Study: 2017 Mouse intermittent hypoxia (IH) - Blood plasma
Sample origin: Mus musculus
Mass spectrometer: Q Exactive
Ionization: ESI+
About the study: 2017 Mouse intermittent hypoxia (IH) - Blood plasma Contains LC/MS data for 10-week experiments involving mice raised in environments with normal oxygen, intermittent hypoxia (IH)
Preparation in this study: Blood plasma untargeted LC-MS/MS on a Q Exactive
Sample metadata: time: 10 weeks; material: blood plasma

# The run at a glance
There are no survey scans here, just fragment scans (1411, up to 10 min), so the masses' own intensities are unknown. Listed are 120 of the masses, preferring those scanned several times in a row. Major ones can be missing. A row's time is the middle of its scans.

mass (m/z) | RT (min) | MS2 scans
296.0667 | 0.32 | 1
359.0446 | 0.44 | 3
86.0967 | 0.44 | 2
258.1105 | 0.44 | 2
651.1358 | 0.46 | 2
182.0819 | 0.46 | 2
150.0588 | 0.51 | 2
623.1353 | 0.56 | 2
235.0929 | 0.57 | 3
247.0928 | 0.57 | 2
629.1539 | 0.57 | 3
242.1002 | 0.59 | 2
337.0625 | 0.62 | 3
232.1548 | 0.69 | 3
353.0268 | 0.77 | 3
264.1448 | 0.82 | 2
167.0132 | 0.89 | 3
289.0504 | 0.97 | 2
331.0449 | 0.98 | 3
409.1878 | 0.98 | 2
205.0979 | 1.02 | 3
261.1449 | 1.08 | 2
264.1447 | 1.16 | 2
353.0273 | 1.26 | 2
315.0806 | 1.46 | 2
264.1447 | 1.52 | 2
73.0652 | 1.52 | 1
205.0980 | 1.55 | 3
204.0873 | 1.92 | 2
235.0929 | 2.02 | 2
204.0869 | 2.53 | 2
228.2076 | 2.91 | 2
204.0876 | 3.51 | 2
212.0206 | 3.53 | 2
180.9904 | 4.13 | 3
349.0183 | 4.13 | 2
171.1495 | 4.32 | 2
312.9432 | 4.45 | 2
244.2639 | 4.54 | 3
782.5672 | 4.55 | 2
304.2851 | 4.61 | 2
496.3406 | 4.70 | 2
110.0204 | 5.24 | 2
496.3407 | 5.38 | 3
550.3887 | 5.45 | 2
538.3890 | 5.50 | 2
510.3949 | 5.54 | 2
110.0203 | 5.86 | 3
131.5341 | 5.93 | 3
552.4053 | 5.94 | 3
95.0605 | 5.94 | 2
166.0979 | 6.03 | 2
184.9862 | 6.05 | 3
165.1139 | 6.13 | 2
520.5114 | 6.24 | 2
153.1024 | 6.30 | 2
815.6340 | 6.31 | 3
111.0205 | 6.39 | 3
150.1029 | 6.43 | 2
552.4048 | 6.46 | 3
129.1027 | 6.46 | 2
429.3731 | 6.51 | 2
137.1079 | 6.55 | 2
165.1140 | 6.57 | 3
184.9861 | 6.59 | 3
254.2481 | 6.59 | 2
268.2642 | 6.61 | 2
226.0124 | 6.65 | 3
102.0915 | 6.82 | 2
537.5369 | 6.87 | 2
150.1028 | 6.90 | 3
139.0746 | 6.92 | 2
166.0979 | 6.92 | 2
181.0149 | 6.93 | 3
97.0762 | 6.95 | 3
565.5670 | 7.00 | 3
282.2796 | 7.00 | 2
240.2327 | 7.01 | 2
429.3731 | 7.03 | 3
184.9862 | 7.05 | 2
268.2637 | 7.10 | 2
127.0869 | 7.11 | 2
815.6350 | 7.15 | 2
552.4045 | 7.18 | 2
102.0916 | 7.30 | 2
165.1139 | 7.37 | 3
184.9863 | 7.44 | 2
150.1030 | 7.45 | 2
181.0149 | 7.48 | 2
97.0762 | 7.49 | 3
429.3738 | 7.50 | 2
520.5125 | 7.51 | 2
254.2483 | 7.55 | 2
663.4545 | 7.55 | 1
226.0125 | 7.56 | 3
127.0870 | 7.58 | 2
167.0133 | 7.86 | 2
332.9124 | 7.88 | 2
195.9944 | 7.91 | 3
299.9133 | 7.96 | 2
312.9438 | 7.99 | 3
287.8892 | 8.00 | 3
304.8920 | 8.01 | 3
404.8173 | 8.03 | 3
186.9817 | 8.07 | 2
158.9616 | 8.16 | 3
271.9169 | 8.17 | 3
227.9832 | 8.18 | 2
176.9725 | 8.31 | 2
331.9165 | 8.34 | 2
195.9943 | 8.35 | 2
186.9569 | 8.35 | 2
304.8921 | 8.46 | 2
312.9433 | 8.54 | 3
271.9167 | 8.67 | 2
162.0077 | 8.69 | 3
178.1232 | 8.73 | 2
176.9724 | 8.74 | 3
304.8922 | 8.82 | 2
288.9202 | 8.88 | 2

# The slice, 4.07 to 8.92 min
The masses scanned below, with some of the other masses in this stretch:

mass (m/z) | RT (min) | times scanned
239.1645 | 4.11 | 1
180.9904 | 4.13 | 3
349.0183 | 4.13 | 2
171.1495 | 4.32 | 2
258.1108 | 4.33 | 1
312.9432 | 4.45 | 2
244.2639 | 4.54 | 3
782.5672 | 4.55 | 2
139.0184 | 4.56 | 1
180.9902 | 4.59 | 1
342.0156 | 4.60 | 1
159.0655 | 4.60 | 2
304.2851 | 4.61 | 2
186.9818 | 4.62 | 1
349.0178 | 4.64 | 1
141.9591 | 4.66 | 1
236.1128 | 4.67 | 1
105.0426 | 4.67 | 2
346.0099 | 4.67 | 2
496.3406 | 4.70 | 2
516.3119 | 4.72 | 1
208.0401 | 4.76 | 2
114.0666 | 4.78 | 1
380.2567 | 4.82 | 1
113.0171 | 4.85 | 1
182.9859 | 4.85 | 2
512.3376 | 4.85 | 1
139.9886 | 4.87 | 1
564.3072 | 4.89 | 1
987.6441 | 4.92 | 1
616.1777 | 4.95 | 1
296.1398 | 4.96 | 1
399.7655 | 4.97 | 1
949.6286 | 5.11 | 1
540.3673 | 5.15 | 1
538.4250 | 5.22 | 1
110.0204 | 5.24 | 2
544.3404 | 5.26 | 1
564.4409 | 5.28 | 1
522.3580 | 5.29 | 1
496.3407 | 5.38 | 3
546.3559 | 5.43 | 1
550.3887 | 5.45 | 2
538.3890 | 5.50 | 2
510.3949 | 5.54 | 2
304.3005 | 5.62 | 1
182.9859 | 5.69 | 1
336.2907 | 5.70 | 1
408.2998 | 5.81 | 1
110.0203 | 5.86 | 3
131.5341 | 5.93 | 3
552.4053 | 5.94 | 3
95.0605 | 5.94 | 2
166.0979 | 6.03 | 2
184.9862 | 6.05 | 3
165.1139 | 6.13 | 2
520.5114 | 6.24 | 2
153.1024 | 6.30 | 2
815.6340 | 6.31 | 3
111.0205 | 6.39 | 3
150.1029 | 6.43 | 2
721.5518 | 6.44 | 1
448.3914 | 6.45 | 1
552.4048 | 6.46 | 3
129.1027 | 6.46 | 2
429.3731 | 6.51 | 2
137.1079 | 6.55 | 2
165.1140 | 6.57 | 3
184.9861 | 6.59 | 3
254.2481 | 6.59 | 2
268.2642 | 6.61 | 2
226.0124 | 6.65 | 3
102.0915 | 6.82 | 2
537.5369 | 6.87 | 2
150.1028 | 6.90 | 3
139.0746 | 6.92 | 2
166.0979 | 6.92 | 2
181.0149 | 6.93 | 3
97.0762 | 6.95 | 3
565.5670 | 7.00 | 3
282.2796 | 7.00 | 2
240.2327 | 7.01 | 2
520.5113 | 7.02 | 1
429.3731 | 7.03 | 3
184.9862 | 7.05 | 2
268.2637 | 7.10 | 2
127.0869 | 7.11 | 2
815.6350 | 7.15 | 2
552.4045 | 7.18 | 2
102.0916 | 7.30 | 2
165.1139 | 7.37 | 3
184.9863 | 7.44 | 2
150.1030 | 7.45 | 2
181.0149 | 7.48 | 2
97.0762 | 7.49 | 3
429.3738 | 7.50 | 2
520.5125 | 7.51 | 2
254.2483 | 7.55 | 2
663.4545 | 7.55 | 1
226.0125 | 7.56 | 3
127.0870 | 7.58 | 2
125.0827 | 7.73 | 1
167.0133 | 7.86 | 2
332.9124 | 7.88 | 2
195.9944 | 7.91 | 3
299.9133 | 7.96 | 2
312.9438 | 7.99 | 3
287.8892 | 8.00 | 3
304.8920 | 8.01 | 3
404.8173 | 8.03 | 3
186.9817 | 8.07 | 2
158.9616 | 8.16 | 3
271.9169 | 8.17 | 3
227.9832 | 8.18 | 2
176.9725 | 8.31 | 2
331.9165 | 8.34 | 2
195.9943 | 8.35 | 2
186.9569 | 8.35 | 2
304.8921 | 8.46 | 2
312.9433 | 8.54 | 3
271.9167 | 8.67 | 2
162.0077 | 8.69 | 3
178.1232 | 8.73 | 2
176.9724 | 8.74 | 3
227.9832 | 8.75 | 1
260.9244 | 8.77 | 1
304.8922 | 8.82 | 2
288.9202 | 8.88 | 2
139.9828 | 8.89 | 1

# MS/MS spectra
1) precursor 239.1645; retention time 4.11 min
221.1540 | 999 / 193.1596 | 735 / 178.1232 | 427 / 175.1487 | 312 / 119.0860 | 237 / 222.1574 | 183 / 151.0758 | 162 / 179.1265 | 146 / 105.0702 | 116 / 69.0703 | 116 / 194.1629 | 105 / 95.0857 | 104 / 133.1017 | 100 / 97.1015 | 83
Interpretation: [M+H]+ of C14H22O3; best candidate, uncertain: 3,4-Dimethyl-5-pentyl-2-furanpropanoic acid, CCCCCc1oc(CCC(=O)O)c(C)c1C. Confidence 0.55.
Assigned peaks: 69.0703 C5H9+; 95.0857 C7H11+; 97.1015 C7H13+; 105.0702 C8H9+; 119.0860 C9H11+; 133.1017 C10H13+; 151.0758 C9H11O2+ loss of C5H12O; 175.1487 C13H19+ loss of CH2O2 + H2O; 193.1596 C13H21O+ loss of CH2O2; 221.1540 C14H21O2+ loss of H2O
Candidates for C14H22O3 [M+H]+, with the chance of each: 3,4-Dimethyl-5-pentyl-2-furanpropanoic acid, CCCCCc1oc(CCC(=O)O)c(C)c1C 0.55; not listed 0.45

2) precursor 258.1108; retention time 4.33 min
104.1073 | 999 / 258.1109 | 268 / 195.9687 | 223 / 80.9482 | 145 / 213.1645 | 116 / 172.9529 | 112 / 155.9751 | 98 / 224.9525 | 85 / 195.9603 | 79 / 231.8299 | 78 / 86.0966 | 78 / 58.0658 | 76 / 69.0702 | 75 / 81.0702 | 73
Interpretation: Best ion formula, uncertain: C8H21NO6P+. Confidence 0.71.
Assigned peaks: 58.0658 C3H8N+; 69.0702 C5H9+; 81.0702 C6H9+; 86.0966 C5H12N+; 104.1073 C5H14NO+; 258.1109 precursor

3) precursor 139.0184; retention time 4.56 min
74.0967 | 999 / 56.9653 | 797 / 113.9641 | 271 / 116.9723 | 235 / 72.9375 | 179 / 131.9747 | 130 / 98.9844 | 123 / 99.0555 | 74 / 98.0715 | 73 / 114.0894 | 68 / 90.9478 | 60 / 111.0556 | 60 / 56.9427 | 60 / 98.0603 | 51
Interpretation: No confident match or formula.

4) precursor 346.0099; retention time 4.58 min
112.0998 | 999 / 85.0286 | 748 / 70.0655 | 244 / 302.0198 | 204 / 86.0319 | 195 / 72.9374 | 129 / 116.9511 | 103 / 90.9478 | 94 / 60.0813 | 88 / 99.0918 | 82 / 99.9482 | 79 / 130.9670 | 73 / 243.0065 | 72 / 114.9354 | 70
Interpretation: Probably not a sample metabolite as such: iron adduct ion, FeC10H14N2O8+. Confidence 0.72.

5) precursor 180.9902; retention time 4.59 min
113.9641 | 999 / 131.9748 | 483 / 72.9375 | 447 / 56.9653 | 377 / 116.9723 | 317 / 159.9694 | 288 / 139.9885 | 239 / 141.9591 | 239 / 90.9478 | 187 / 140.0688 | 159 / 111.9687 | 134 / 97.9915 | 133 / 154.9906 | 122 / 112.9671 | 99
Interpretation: Likely inorganic or metal-containing ion. Confidence 0.80.

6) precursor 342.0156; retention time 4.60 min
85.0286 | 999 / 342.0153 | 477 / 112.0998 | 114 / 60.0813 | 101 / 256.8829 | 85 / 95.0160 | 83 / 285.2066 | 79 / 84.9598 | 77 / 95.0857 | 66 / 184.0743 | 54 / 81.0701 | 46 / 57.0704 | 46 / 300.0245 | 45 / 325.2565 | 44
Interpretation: Low-mass fragments fit 95.0857 C7H11+, 85.0286 C4H5O2+, 60.0813 C3H10N+. Possible markers: 85.0286 (the acylcarnitine marker). Ranked ion formulas (unconfirmed): C9H14NO9P2+ 0.09.

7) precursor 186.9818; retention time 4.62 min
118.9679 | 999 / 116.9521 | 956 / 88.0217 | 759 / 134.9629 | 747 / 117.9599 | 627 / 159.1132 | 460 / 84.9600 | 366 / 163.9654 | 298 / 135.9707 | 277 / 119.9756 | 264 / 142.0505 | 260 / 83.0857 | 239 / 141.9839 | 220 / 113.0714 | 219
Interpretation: Likely inorganic or metal-containing ion. A better scan would help confirm this. Confidence 0.78.

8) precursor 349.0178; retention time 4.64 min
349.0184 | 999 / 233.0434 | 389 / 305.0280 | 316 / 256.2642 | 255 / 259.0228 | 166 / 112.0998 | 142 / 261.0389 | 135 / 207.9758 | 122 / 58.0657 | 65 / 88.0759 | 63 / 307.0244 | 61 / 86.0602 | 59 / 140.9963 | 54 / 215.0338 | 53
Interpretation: Precursor loses CO2 to 305.0280. Low-mass fragments fit 88.0759 C4H10NO+, 86.0602 C4H8NO+, 58.0657 C3H8N+.

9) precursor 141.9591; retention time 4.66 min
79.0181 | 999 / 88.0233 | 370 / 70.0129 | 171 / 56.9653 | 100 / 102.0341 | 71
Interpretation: No confident match or formula.

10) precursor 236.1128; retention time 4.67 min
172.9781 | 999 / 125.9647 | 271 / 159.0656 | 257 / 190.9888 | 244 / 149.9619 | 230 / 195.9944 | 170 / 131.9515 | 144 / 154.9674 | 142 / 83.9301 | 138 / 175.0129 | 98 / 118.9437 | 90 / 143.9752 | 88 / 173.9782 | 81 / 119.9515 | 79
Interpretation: The ion is C9H18NO6+. Some main peaks are unassigned, so the spectrum may be mixed.

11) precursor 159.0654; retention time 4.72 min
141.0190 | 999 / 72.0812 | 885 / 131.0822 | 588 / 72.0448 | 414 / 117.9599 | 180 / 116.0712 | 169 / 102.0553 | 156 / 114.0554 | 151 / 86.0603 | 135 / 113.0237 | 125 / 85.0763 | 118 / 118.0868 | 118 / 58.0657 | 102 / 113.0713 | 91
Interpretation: Best ion formula, uncertain: C7H11O4+. May be an in-source fragment. Some main peaks are unassigned, so the spectrum may be mixed.

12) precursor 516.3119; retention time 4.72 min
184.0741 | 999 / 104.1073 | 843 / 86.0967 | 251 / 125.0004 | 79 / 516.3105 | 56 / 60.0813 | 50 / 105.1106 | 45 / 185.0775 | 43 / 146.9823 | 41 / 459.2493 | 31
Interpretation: Tentatively the lipid LPC 18:4 (C26H46NO7P, [M+H]+). Confidence 0.70.
Assigned peaks: 60.0813 C3H10N+; 86.0967 C5H12N+; 104.1073 C5H14NO+; 125.0004 C2H6O4P+; 184.0741 C5H15NO4P+; 516.3105 precursor

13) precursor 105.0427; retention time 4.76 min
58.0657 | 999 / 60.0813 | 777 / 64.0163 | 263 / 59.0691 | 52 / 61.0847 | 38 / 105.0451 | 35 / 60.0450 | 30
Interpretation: The ion is C4H6N2Na+. This ion alone may not settle the call.

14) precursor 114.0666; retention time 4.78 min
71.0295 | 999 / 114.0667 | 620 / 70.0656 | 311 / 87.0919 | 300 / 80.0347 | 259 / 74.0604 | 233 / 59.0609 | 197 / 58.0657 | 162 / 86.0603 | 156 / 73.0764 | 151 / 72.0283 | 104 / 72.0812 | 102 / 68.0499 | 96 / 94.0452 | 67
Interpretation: Best ion formula, uncertain: C4H8N3O+. The call may need more than this one scan.

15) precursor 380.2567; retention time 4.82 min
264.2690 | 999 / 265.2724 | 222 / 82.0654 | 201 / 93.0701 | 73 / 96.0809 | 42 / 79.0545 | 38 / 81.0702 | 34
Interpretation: Probably SPBP 18:1;O2, C18H38NO5P, as [M+H]+. Some main peaks are unassigned, so the spectrum may be mixed.

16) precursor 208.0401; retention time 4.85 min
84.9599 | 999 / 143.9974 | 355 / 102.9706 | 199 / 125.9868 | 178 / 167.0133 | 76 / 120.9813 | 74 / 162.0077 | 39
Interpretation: Probably not a sample metabolite as such: calcium adduct ion, CaC7H10N3O2+. Confidence 0.80.

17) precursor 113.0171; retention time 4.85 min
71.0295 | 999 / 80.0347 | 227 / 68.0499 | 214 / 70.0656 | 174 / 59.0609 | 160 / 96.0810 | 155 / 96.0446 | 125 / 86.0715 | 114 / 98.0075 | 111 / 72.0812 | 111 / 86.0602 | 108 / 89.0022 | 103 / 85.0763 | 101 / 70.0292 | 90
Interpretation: Not annotated.

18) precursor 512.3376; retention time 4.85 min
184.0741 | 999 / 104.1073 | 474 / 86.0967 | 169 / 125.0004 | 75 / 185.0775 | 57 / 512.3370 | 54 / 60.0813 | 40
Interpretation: Tentatively the lipid LPC 16:0;O (C24H50NO8P, [M+H]+). Confidence 0.99.
Assigned peaks: 60.0813 C3H10N+; 86.0967 C5H12N+; 104.1073 C5H14NO+; 125.0004 C2H6O4P+; 184.0741 C5H15NO4P+; 512.3370 precursor

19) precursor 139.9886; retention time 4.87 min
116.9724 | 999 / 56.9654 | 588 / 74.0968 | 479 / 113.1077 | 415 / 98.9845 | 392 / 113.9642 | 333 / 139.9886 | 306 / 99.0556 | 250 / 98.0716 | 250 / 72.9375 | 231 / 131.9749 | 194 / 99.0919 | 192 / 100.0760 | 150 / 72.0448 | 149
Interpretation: Likely inorganic or metal-containing ion. A better scan would help confirm this. Confidence 0.78.

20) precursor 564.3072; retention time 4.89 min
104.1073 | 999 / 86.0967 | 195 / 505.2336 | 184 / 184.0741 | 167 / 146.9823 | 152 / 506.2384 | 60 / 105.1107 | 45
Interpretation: Tentatively the lipid LPC 20:5 (C28H48NO7P, [M+Na]+). Confidence 0.50.
Assigned peaks: 86.0967 C5H12N+; 104.1073 C5H14NO+; 146.9823 C2H5NaO4P+; 505.2336 C25H39NaO7P+ loss of C3H9N

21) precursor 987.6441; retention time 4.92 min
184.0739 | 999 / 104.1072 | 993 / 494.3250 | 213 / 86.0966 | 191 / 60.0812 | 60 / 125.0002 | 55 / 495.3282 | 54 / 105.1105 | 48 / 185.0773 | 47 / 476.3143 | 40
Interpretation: Best ion formula, uncertain: C48H97N2O14P2+. Confidence 0.88.
Assigned peaks: 60.0812 C3H10N+; 86.0966 C5H12N+; 104.1072 C5H14NO+; 125.0002 C2H6O4P+; 184.0739 C5H15NO4P+; 494.3250 C24H49NO7P+

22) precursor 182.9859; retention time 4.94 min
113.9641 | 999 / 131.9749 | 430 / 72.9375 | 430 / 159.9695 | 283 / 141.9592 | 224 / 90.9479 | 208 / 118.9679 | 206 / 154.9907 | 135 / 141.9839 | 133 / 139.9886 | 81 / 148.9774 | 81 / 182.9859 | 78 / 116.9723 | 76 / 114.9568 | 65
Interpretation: Likely inorganic or metal-containing ion. Confidence 0.80.

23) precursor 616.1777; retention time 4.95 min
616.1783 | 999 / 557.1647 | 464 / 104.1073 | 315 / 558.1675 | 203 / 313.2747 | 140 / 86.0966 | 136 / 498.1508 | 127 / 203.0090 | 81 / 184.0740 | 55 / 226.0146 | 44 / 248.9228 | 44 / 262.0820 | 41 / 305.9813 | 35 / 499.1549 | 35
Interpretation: Low-mass fragments fit 104.1073 C5H14NO+, 86.0966 C5H12N+. Possible markers: 104.1073 (choline).

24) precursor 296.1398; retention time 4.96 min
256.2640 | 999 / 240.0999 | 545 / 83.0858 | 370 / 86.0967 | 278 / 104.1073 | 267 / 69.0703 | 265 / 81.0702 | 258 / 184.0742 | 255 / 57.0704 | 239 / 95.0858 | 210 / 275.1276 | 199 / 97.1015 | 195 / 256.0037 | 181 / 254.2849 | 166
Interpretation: Low-mass fragments fit 104.1073 C5H14NO+, 97.1015 C7H13+, 95.0858 C7H11+, 86.0967 C5H12N+, 83.0858 C6H11+, 81.0702 C6H9+, 69.0703 C5H9+, 57.0704 C4H9+. Possible markers: 104.1073 (choline).

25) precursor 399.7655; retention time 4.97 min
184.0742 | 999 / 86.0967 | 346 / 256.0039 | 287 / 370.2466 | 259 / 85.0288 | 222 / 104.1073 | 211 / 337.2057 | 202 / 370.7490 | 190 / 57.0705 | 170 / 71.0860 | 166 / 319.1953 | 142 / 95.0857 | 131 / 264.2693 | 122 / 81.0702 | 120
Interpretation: Low-mass fragments fit 104.1073 C5H14NO+, 95.0857 C7H11+, 86.0967 C5H12N+, 85.0288 C4H5O2+, 81.0702 C6H9+, 71.0860 C5H11+, 57.0705 C4H9+. Possible markers: 104.1073 (choline).

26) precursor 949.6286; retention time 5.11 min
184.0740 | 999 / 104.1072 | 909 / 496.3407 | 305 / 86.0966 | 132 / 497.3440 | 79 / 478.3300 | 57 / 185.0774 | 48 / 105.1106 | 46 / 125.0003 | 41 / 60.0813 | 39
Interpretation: Low-mass fragments fit 104.1072 C5H14NO+, 86.0966 C5H12N+. Possible markers: 104.1072 (choline).

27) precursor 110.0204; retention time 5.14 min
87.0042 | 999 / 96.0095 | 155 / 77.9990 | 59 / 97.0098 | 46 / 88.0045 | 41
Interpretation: Likely inorganic or metal-containing ion. A better scan would help confirm this. Confidence 0.90.

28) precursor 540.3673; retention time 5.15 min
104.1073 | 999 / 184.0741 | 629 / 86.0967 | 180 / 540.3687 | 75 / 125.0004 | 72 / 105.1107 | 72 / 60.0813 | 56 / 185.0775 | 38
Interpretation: C26H55NO8P+; most likely C26H54NO8P as [M+H]+. No structure assigned. Confidence 0.95. Likely class: Glycerophospholipids.
Assigned peaks: 60.0813 C3H10N+; 86.0967 C5H12N+; 104.1073 C5H14NO+; 125.0004 C2H6O4P+; 184.0741 C5H15NO4P+; 540.3687 precursor

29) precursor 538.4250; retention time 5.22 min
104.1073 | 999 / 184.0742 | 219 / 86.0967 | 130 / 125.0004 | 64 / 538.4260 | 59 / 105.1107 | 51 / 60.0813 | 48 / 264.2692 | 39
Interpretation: C28H61NO6P+; most likely C28H60NO6P as [M+H]+. No structure assigned. Confidence 0.88.
Assigned peaks: 60.0813 C3H10N+; 86.0967 C5H12N+; 104.1073 C5H14NO+; 125.0004 C2H6O4P+; 184.0742 C5H15NO4P+; 538.4260 precursor

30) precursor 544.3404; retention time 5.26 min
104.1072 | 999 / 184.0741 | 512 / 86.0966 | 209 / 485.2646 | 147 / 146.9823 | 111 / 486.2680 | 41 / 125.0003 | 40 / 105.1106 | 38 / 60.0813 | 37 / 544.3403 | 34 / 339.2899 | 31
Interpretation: Probably LPC 18:1, C26H52NO7P, as [M+Na]+. This ion alone may not settle the call. Confidence 0.87.
Assigned peaks: 86.0966 C5H12N+; 104.1072 C5H14NO+; 146.9823 C2H5NaO4P+; 485.2646 C23H43NaO7P+ loss of C3H9N; 544.3403 precursor

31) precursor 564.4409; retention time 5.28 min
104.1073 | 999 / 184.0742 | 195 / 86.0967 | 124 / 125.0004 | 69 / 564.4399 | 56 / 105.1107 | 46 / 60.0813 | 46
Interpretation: C30H63NO6P+; most likely C30H62NO6P as [M+H]+. No structure assigned. Confidence 0.94.
Assigned peaks: 60.0813 C3H10N+; 86.0967 C5H12N+; 104.1073 C5H14NO+; 125.0004 C2H6O4P+; 184.0742 C5H15NO4P+; 564.4399 precursor

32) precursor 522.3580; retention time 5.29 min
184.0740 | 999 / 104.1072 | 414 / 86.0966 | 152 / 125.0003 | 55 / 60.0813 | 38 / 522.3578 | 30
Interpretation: Elutes with scan 30, and the two masses fit one molecule, C26H52NO7P, as [M+Na]+ there and [M+H]+ here. Lipid: LPC 18:1 (C26H52NO7P, [M+H]+).
Assigned peaks: 86.0966 C5H12N+; 104.1072 C5H14NO+; 125.0003 C2H6O4P+; 184.0740 C5H15NO4P+; 522.3578 precursor

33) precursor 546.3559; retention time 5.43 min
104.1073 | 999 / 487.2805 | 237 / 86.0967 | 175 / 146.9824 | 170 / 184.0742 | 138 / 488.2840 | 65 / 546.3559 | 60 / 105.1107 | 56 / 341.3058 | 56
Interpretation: C26H54NNaO7P+; most likely C26H54NO7P as [M+Na]+. No structure assigned. Confidence 0.98.
Assigned peaks: 86.0967 C5H12N+; 104.1073 C5H14NO+; 146.9824 C2H5NaO4P+; 341.3058 C21H41O3+; 487.2805 C23H45NaO7P+ loss of C3H9N; 546.3559 precursor

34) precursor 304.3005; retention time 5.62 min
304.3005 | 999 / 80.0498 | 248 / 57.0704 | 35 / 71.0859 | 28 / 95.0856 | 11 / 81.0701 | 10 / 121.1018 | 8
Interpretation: [M]+ of C21H38N: Cetylpyridinium, CCCCCCCCCCCCCCCC[n+]1ccccc1, or an isomer much like it. Confidence 0.91. Likely class: Pyridines and derivatives. A better scan would help confirm this.
Assigned peaks: 57.0704 C4H9+; 71.0859 C5H11+; 80.0498 C5H6N+; 81.0701 C6H9+; 95.0856 C7H11+; 304.3005 precursor

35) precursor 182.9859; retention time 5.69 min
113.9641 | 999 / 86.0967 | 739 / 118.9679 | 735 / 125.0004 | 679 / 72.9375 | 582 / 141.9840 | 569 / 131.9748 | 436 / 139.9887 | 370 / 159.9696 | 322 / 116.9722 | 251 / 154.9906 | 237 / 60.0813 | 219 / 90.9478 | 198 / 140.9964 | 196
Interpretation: Likely inorganic or metal-containing ion. Confidence 0.80.

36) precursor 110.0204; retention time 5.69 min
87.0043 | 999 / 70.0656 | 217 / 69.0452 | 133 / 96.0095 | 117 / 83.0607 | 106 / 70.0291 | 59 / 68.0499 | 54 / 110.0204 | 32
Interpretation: Low-mass fragments fit 70.0291 C3H4NO+.

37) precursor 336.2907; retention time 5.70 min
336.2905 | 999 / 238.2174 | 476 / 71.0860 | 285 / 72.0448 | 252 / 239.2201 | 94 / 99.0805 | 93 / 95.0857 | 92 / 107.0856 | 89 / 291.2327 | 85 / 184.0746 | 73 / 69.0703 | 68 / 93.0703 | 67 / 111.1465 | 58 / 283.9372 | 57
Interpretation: Best ion formula, uncertain: C21H38NO2+. A better scan would help confirm this. Confidence 0.89.
Assigned peaks: 69.0703 C5H9+; 71.0860 C5H11+; 72.0448 C3H6NO+; 93.0703 C7H9+; 95.0857 C7H11+; 99.0805 C6H11O+; 107.0856 C8H11+; 238.2174 C15H28NO+ loss of C6H10O; 291.2327 C19H31O2+ loss of C2H7N; 336.2905 precursor

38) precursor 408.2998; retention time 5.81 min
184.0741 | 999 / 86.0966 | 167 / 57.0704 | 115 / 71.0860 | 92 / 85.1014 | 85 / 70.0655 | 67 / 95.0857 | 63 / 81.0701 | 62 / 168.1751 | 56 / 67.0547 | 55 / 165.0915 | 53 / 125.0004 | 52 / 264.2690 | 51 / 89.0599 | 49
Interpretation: Low-mass fragments fit 168.1751 C11H22N+, 95.0857 C7H11+, 86.0966 C5H12N+, 85.1014 C6H13+, 81.0701 C6H9+, 71.0860 C5H11+, 70.0655 C4H8N+, 67.0547 C5H7+, 57.0704 C4H9+.

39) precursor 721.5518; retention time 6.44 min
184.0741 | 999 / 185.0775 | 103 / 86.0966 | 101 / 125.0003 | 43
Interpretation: Low-mass fragments fit 86.0966 C5H12N+. Ranked ion formulas (unconfirmed): C38H78N2O8P+ 0.48.

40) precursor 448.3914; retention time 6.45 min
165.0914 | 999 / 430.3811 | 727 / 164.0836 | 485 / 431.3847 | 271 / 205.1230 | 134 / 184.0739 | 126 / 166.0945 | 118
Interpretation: Precursor loses H2O to 430.3811. Ranked ion formulas (unconfirmed): C27H50N3O2+ 0.87. The first would be C27H49N3O2 as [M+H]+. Under C27H50N3O2+: fragments: 430.3811 C27H48N3O+, 205.1230 C13H17O2+, 165.0914 C10H13O2+.

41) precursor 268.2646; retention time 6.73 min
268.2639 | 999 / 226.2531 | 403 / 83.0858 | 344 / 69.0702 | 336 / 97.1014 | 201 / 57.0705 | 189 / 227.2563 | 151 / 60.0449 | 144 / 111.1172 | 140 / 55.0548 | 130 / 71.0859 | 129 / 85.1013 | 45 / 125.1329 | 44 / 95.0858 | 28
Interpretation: Best ion formula, uncertain: C17H34NO+. Confidence 0.88.
Assigned peaks: 55.0548 C4H7+; 57.0705 C4H9+; 60.0449 C2H6NO+; 69.0702 C5H9+; 71.0859 C5H11+; 83.0858 C6H11+; 85.1013 C6H13+; 95.0858 C7H11+; 97.1014 C7H13+; 111.1172 C8H15+; 125.1329 C9H17+; 226.2531 C15H32N+ loss of C2H2O; 268.2639 precursor

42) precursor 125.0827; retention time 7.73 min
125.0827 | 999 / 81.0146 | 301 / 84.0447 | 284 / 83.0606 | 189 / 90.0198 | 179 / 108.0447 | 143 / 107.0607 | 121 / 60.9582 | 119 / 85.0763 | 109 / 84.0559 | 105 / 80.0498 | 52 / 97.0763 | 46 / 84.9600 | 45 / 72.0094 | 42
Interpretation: Best ion formula, uncertain: C5H9N4+. May be an in-source fragment.

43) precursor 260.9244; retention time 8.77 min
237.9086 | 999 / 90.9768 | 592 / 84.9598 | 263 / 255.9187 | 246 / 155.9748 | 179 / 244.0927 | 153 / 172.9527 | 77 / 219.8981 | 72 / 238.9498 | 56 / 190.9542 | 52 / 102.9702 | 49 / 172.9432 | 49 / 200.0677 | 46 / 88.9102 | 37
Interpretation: Likely inorganic or metal-containing ion. Confidence 0.80.

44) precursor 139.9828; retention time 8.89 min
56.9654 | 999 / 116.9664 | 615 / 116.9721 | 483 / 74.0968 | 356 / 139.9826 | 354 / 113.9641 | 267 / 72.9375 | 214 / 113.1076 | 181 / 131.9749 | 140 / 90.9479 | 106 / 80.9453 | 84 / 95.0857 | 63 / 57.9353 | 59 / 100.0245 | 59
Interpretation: Likely inorganic or metal-containing ion. Confidence 0.80.

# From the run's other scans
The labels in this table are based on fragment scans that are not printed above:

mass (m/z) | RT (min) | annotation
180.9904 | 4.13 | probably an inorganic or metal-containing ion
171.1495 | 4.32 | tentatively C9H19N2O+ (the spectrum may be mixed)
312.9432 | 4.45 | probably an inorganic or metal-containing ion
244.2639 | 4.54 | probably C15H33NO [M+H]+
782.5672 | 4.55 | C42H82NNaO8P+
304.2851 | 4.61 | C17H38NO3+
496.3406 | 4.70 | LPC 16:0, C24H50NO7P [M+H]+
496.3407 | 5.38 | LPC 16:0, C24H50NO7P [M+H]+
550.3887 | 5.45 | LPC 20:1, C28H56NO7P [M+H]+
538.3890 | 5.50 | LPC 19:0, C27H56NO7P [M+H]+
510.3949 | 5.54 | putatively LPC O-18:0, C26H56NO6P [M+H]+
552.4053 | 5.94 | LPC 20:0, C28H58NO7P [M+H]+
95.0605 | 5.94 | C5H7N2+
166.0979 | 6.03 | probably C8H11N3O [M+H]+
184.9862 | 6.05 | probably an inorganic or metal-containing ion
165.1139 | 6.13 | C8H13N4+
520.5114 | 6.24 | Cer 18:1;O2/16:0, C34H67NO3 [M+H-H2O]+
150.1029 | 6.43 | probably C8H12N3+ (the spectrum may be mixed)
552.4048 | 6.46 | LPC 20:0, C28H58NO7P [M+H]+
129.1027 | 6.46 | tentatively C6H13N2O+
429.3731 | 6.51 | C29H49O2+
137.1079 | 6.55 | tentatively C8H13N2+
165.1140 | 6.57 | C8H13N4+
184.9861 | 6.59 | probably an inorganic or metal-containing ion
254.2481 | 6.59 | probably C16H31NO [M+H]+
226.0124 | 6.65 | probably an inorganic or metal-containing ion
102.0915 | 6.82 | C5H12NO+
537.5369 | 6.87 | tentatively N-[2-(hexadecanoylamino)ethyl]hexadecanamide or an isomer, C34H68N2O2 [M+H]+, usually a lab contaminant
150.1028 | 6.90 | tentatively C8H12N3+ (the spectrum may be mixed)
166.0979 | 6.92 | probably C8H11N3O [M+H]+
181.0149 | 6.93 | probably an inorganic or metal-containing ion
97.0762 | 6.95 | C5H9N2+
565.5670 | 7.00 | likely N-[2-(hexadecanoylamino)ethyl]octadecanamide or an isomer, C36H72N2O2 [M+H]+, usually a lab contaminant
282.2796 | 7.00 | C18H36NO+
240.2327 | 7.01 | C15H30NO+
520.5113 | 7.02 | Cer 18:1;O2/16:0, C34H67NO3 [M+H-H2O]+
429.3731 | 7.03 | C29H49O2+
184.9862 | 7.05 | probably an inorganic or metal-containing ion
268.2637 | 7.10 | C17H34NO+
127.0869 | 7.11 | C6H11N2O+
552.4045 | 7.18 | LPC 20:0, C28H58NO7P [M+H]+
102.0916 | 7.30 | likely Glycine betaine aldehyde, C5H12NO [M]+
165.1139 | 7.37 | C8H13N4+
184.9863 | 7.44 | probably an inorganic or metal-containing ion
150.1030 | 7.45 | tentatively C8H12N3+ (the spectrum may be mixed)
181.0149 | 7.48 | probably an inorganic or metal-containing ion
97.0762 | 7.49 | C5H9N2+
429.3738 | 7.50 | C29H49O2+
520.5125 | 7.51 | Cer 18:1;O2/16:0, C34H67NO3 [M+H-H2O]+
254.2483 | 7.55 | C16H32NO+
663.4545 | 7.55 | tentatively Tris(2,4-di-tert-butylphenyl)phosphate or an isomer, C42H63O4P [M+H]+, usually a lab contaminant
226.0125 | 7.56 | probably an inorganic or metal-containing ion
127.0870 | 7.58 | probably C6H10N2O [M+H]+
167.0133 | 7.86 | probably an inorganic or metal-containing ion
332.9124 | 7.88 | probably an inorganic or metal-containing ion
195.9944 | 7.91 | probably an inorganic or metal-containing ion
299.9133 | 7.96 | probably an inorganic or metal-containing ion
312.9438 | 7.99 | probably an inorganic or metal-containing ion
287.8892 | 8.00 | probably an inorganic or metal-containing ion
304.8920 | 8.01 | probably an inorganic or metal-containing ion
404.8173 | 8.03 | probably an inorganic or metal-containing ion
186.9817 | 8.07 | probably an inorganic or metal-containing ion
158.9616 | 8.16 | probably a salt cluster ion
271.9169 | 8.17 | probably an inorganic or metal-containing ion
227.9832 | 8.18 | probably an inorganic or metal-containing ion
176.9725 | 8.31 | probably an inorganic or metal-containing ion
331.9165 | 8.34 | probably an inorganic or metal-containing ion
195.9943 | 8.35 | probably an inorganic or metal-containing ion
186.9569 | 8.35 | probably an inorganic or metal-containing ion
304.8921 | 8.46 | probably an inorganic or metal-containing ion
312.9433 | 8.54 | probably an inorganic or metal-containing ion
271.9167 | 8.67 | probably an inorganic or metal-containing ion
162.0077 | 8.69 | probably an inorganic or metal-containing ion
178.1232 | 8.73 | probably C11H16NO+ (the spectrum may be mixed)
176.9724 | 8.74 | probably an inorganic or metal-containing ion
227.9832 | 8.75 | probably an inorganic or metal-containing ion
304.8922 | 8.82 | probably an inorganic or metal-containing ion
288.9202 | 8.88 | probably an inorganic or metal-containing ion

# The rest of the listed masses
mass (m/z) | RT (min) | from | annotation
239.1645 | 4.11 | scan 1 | tentatively 3,4-Dimethyl-5-pentyl-2-furanpropanoic acid, C14H22O3 [M+H]+
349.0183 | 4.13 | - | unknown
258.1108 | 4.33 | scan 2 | tentatively C8H21NO6P+
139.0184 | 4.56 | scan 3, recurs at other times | unknown (perhaps background, or a peak's tail)
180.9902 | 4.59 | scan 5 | probably an inorganic or metal-containing ion
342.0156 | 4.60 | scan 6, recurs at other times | unknown (perhaps background, or a peak's tail)
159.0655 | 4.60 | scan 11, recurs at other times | tentatively C7H11O4+ (the spectrum may be mixed) (perhaps background, or a peak's tail)
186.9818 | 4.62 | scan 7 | probably an inorganic or metal-containing ion
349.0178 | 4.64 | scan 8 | unknown
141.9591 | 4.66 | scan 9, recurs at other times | unknown (perhaps background, or a peak's tail)
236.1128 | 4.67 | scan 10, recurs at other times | probably C9H18NO6+ (the spectrum may be mixed) (perhaps background, or a peak's tail)
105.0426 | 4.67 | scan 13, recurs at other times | probably C4H6N2Na+ (perhaps background, or a peak's tail)
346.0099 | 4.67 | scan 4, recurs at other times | probably an iron adduct ion (perhaps background, or a peak's tail)
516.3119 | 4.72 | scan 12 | tentatively LPC 18:4, C26H46NO7P [M+H]+
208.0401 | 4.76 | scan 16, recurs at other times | probably a calcium adduct ion (perhaps background, or a peak's tail)
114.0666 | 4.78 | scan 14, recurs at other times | tentatively C4H8N3O+ (perhaps background, or a peak's tail)
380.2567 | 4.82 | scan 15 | likely SPBP 18:1;O2, C18H38NO5P [M+H]+ (the spectrum may be mixed)
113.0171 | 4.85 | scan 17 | unknown
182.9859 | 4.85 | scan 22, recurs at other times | probably an inorganic or metal-containing ion (perhaps background, or a peak's tail)
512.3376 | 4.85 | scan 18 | tentatively LPC 16:0;O, C24H50NO8P [M+H]+
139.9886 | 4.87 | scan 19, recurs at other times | probably an inorganic or metal-containing ion (perhaps background, or a peak's tail)
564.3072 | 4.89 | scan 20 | tentatively LPC 20:5, C28H48NO7P [M+Na]+
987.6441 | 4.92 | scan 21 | tentatively C48H97N2O14P2+
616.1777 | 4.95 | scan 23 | unknown
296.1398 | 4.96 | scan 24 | unknown
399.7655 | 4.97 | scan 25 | unknown
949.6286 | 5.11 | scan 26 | unknown
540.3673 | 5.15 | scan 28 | probably C26H54NO8P [M+H]+
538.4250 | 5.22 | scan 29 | probably C28H60NO6P [M+H]+
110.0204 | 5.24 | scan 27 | probably an inorganic or metal-containing ion
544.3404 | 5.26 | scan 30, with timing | probably [M+Na]+ of the molecule that gives 522.3580 (LPC 18:1)
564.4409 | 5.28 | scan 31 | probably C30H62NO6P [M+H]+
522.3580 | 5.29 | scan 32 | LPC 18:1, C26H52NO7P [M+H]+
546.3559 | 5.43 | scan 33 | probably C26H54NO7P [M+Na]+
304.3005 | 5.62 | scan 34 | likely Cetylpyridinium or an isomer, C21H38N [M]+, usually a lab contaminant
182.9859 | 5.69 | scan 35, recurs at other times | probably an inorganic or metal-containing ion (perhaps background, or a peak's tail)
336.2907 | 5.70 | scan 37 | tentatively C21H38NO2+
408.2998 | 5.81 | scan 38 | unknown
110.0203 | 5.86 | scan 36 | unknown
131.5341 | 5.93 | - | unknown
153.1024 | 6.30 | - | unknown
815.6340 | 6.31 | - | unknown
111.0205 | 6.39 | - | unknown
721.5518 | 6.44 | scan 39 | unknown
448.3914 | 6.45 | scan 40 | unknown
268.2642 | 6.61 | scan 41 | tentatively C17H34NO+
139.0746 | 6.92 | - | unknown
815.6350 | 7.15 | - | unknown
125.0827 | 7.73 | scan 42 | tentatively C5H9N4+
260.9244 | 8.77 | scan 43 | probably an inorganic or metal-containing ion
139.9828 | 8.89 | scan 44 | probably an inorganic or metal-containing ion

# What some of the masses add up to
- At 5.29 min, 2 masses probably come from one molecule, LPC 18:1 (C26H52NO7P): 522.3580 [M+H]+ and 544.3404 [M+Na]+.